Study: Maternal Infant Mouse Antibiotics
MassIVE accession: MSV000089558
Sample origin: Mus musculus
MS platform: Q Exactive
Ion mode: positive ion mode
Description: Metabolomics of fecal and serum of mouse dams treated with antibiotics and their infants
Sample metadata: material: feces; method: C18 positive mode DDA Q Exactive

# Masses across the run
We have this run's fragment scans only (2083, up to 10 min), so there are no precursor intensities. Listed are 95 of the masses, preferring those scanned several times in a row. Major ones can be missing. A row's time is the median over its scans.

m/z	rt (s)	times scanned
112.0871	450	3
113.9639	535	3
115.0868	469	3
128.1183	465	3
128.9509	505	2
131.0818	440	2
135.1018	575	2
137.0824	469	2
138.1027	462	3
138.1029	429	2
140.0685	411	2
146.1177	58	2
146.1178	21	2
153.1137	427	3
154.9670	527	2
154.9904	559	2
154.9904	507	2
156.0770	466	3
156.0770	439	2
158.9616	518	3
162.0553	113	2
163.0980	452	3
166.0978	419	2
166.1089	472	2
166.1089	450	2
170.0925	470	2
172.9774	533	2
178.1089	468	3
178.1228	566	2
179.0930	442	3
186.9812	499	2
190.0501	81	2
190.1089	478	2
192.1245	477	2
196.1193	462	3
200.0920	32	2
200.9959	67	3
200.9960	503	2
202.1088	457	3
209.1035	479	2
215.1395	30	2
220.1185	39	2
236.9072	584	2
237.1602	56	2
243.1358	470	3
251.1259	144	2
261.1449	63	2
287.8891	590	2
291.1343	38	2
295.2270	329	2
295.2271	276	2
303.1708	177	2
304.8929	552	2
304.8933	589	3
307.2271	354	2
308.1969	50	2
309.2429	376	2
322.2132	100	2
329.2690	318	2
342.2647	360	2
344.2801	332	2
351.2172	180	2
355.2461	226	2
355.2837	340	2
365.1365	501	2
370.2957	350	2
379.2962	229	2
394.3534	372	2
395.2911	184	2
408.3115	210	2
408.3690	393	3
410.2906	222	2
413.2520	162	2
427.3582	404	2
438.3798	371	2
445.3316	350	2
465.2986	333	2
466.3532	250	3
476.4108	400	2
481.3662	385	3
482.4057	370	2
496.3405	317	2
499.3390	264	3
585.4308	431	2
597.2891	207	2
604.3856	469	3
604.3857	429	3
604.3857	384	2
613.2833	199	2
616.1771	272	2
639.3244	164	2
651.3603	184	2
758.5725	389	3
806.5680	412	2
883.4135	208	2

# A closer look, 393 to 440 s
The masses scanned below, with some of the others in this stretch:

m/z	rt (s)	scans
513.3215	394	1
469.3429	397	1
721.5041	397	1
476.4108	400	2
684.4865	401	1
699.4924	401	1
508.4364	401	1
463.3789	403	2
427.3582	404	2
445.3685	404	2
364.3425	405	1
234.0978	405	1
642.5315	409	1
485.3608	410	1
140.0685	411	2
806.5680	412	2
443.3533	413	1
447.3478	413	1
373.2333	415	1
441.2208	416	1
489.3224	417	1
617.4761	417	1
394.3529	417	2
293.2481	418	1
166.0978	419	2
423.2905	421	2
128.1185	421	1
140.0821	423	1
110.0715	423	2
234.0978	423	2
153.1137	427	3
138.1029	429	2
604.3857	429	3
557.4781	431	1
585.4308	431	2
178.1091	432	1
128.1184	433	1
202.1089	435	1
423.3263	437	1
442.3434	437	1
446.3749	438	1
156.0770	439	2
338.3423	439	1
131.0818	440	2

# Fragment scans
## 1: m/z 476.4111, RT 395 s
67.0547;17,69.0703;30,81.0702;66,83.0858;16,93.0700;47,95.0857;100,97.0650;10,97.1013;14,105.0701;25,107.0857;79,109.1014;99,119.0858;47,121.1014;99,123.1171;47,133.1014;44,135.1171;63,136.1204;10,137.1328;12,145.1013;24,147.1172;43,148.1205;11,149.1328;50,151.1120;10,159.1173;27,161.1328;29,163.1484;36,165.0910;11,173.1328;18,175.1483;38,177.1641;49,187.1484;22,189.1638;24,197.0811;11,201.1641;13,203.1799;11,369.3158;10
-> Assigned ions: 149.1328 C11H17+, 135.1171 C10H15+, 109.1014 C8H13+, 107.0857 C8H11+, 95.0857 C7H11+, 81.0702 C6H9+. Likely formula C30H50O3 ([M+NH4]+, ion C30H54NO3+).

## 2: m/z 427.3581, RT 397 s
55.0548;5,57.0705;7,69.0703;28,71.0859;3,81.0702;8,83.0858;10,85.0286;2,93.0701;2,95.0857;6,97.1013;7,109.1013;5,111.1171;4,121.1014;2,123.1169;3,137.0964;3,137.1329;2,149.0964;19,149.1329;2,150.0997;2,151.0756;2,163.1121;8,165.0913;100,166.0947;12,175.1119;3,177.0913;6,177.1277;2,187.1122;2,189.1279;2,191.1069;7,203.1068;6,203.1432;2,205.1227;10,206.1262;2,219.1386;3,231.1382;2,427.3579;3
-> Fragment formulas: 165.0913 C10H13O2+, 149.0964 C10H13O+, 69.0703 C5H9+. Composition C29H47O2+; not identified further.
Candidates for C29H46O2 [M+H]+, with the chance of each: CC(C)=CCCC(C)=CCCC(C)CCCC1(C)CCc2c(C)c(O)c(C)c(C)c2O1 (48%); not listed (52%)

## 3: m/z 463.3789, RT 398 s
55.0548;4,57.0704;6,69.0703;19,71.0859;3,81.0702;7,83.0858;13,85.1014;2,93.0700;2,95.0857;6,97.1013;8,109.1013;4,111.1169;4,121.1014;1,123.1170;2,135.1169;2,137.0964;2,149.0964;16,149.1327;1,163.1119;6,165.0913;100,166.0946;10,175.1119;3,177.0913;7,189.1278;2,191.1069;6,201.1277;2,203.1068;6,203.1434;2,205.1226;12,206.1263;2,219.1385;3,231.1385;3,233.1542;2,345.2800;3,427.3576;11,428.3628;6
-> Neutral losses: 2 H2O to 427.3576. [M+H]+ of C29H50O4; a weak lead is Cc1c(C)c2c(c(C)c1O)CCC(C)(CCCC(C)CCCC(C)(O)CCCC(C)(C)O)O2 or something close to it. Class: Prenol lipids.
Candidates for C29H50O4 [M+H]+, with the chance of each: Cc1c(C)c2c(c(C)c1O)CCC(C)(CCCC(C)CCCC(C)(O)CCCC(C)(C)O)O2 (15%); Cc1c(C)c2c(c(C)c1O)CCC(C)(CCCC(C)CC(O)CC(C)CCCC(C)(C)O)O2 (5%); not listed (80%)

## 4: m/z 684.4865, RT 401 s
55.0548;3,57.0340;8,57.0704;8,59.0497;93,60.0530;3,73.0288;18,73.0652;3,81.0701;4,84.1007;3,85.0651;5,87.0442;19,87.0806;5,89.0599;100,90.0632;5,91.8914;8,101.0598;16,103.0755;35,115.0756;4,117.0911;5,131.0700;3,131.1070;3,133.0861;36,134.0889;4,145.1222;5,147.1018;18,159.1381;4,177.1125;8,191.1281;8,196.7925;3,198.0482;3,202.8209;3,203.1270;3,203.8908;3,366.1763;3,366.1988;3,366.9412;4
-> Small ions: 133.0861 C6H13O3+, 103.0755 C5H11O2+, 89.0599 C4H9O2+, 87.0442 C4H7O2+, 59.0497 C3H7O+.

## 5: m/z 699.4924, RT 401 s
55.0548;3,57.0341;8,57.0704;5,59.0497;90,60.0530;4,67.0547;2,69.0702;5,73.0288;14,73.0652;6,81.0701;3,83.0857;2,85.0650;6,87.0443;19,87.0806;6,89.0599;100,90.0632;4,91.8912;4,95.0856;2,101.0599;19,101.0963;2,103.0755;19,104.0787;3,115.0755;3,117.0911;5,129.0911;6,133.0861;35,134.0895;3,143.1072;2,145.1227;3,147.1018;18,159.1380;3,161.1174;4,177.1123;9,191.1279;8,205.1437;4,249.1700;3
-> Small ions: 133.0861 C6H13O3+, 103.0755 C5H11O2+, 101.0599 C5H9O2+, 89.0599 C4H9O2+, 59.0497 C3H7O+. Candidate ion formulas, none certain: C36H67N4O9+ 0.10.

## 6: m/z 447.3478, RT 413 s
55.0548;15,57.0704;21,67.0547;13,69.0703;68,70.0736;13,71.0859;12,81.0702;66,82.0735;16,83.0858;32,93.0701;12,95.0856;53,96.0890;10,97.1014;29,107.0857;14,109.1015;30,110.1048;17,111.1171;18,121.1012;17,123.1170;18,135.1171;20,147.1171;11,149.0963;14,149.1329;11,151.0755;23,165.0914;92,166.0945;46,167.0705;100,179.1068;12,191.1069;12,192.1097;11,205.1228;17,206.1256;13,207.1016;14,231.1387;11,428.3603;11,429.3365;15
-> Assigned product ions: 167.0705 C9H11O3+, 165.0914 C10H13O2+. Composition C28H47O4+; not identified further.

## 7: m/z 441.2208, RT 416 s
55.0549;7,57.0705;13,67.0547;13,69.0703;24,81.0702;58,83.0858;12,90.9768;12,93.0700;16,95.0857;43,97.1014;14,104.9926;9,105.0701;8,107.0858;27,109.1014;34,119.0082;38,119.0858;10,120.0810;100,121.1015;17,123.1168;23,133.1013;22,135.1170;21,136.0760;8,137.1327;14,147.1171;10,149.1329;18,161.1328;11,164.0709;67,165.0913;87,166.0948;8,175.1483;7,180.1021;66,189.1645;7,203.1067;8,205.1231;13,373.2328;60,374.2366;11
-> Small ions: 165.0913 C10H13O2+, 120.0810 C8H10N+, 109.1014 C8H13+, 95.0857 C7H11+, 81.0702 C6H9+. Candidate ion formulas, none certain: C25H33N2O3S+ 0.36.

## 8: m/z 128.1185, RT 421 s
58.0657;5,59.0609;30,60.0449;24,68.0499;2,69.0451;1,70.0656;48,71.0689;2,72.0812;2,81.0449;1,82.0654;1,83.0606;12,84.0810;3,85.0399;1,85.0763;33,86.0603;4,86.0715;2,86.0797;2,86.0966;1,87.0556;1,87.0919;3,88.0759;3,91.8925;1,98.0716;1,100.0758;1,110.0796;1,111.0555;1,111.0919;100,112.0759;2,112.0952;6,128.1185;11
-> Peaks explained: 111.0919 C6H11N2+, 85.0763 C4H9N2+, 70.0656 C4H8N+, 59.0609 C2H7N2+. Composition C6H14N3+; not identified further.
Candidates for C6H13N3 [M+H]+, with the chance of each: 2-(2-methyl-4,5-dihydroimidazol-1-yl)ethanamine, CC1=NCCN1CCN (10%); not listed (90%)

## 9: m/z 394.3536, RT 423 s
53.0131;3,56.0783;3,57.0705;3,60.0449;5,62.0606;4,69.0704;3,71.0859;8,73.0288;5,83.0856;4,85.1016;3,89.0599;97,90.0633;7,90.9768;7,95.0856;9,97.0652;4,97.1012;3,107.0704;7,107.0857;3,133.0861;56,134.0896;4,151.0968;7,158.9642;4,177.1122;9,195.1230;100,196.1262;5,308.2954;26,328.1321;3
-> Fragment formulas: 308.2954 C20H38NO+, 195.1230 C8H19O5+, 95.0856 C7H11+. Composition C21H48NO5+; not identified further. Class: Organooxygen compounds.

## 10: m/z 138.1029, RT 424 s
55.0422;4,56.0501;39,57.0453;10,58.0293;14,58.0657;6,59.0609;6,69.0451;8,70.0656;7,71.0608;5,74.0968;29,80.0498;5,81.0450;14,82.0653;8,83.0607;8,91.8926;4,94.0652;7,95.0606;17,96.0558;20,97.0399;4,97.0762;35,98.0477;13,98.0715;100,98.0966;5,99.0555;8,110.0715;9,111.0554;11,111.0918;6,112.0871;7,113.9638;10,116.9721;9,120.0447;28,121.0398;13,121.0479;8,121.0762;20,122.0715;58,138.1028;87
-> Peaks explained: 122.0715 C6H8N3+, 98.0715 C4H8N3+, 97.0762 C5H9N2+, 56.0501 C3H6N+. Composition C7H12N3+; not identified further.

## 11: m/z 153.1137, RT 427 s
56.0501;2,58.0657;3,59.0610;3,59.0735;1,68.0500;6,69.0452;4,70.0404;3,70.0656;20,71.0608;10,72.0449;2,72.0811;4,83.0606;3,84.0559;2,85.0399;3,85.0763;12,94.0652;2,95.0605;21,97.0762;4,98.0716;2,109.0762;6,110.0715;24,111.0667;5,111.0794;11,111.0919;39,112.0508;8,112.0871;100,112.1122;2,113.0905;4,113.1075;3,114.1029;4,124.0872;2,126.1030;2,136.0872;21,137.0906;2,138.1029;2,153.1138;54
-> Assigned product ions: 112.0871 C5H10N3+, 111.0919 C6H11N2+, 110.0715 C5H8N3+, 95.0605 C5H7N2+. Composition C7H13N4+; not identified further.

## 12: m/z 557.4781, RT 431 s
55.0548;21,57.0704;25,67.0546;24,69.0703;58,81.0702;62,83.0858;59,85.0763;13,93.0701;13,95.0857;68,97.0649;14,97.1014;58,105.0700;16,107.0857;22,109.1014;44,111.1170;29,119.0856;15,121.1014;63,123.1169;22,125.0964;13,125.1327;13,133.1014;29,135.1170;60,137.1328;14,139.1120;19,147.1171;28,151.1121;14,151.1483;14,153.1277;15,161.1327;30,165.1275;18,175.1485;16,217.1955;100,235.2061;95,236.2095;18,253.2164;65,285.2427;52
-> Assigned ions: 253.2164 C16H29O2+, 235.2061 C16H27O+, 217.1955 C16H25+, 135.1170 C10H15+, 95.0857 C7H11+, 81.0702 C6H9+. C33H65O6+ fits the precursor's mass; [M+H]+ of C33H64O6. Structure not assigned.

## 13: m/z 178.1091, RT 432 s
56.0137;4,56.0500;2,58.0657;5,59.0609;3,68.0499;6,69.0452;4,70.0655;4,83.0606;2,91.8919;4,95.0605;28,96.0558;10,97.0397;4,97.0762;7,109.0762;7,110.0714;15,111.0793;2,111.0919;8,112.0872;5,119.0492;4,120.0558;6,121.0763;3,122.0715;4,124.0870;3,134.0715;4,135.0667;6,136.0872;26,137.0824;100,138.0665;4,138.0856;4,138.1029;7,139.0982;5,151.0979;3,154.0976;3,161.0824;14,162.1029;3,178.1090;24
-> Peaks explained: 137.0824 C6H9N4+, 136.0872 C7H10N3+, 95.0605 C5H7N2+. Composition C8H12N5+; not identified further.

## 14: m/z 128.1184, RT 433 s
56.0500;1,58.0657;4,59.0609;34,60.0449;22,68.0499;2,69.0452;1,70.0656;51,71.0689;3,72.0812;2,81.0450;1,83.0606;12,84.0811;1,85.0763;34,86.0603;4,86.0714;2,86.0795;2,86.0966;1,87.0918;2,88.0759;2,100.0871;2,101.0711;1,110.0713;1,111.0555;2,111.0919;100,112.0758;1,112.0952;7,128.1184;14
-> Fragments: 111.0919 C6H11N2+, 85.0763 C4H9N2+, 70.0656 C4H8N+, 59.0609 C2H7N2+. Composition C6H14N3+; not identified further.
Candidates for C6H13N3 [M+H]+, with the chance of each: 2-(2-methyl-4,5-dihydroimidazol-1-yl)ethanamine, CC1=NCCN1CCN (10%); not listed (90%)

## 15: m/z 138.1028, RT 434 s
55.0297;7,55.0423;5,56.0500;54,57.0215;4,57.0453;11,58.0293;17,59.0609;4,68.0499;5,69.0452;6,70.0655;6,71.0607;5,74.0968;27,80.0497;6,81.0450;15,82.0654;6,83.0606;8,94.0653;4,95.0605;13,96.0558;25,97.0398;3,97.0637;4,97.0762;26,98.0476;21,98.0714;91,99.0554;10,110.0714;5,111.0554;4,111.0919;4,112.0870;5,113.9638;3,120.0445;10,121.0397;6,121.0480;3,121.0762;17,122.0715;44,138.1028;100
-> Composition C7H12N3+; not identified further.

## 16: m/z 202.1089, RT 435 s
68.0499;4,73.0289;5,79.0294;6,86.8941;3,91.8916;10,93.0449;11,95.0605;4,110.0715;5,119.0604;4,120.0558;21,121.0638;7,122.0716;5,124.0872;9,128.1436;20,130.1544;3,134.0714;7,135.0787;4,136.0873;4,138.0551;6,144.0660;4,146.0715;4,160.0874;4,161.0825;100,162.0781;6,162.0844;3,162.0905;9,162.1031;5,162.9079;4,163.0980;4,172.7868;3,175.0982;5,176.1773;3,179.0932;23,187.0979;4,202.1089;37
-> Fragments: 162.0781 C7H8N5+, 161.0825 C8H9N4+, 134.0714 C7H8N3+, 124.0872 C6H10N3+, 120.0558 C6H6N3+, 93.0449 C5H5N2+. Composition C10H12N5+; not identified further.

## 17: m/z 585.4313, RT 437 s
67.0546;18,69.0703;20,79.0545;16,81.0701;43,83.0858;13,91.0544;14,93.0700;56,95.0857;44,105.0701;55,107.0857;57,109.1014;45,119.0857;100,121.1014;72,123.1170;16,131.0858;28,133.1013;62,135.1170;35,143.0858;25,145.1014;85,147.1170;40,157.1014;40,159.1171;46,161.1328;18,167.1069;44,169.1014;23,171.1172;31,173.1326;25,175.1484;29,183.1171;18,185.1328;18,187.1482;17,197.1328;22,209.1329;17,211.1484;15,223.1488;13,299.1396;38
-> Assigned product ions: 145.1014 C11H13+, 133.1013 C10H13+, 119.0857 C9H11+, 107.0857 C8H11+, 105.0701 C8H9+, 93.0700 C7H9+. Level 3: C40H56O3 | [M+H]+ | Antheraxanthin or isomer | CC(C=CC=C(C)C=CC1=C(C)CC(O)CC1(C)C)=CC=CC=C(C)C=CC=C(C)C=CC12OC1(C)CC(O)CC2(C)C

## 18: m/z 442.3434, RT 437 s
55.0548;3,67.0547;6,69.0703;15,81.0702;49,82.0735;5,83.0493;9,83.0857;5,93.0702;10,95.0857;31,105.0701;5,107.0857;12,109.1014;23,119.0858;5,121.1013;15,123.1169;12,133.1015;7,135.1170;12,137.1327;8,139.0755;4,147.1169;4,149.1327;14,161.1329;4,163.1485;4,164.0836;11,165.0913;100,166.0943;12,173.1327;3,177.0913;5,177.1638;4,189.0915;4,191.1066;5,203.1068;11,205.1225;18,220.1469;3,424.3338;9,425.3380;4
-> Assigned ions: 165.0913 C10H13O2+, 81.0702 C6H9+. C27H44N3O2+ fits the precursor's mass; [M+H]+ of C27H43N3O2. Structure not assigned.

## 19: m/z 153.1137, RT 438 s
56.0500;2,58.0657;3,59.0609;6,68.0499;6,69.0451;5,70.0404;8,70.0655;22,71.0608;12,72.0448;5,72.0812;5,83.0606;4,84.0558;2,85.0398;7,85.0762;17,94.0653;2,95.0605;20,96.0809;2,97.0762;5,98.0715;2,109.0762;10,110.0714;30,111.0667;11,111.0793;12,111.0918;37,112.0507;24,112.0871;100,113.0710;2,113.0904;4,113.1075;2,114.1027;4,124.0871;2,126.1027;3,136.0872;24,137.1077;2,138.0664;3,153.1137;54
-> Composition C7H13N4+; not identified further.

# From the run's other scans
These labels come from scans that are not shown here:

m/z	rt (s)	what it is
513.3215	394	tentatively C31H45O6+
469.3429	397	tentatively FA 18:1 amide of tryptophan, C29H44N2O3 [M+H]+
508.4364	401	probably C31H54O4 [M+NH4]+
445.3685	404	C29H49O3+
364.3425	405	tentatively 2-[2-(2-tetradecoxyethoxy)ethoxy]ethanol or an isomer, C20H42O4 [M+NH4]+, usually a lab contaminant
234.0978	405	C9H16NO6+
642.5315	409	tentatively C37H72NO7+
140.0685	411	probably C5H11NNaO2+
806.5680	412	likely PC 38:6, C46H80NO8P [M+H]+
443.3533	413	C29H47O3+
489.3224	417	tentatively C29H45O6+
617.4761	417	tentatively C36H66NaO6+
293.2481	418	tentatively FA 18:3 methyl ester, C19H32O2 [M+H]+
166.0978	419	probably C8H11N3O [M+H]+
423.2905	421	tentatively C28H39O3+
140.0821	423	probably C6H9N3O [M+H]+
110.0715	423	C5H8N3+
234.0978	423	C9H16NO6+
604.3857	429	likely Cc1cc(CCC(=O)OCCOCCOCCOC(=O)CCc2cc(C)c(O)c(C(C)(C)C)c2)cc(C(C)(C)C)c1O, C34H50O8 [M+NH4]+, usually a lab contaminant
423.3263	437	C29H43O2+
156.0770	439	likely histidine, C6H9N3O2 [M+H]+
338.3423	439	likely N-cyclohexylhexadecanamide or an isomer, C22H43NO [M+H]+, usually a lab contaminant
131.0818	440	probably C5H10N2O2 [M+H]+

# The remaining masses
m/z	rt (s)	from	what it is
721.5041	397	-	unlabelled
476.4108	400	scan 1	probably C30H50O3 [M+NH4]+
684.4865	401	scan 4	unlabelled
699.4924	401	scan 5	unlabelled
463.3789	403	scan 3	tentatively Cc1c(C)c2c(c(C)c1O)CCC(C)(CCCC(C)CCCC(C)(O)CCCC(C)(C)O)O2 or an isomer, C29H50O4 [M+H]+
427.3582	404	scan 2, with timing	probably [M+H-2H2O]+ of the molecule that gives 463.3789 (C29H50O4)
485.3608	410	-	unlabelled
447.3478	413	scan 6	C28H47O4+
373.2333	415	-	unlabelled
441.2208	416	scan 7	unlabelled
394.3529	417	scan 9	C21H48NO5+
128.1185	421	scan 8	C6H14N3+
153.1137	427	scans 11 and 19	C7H13N4+
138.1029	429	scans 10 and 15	C7H12N3+
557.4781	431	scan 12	probably C33H64O6 [M+H]+
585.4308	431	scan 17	tentatively Antheraxanthin or an isomer, C40H56O3 [M+H]+
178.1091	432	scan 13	C8H12N5+
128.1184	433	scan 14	C6H14N3+
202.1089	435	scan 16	C10H12N5+
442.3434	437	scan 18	probably C27H43N3O2 [M+H]+
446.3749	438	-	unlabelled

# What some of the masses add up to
- At 403 s, 2 masses probably come from one molecule, tentatively Cc1c(C)c2c(c(C)c1O)CCC(C)(CCCC(C)CCCC(C)(O)CCCC(C)(C)O)O2 or an isomer (C29H50O4): 463.3789 [M+H]+ and 427.3582 [M+H-2H2O]+.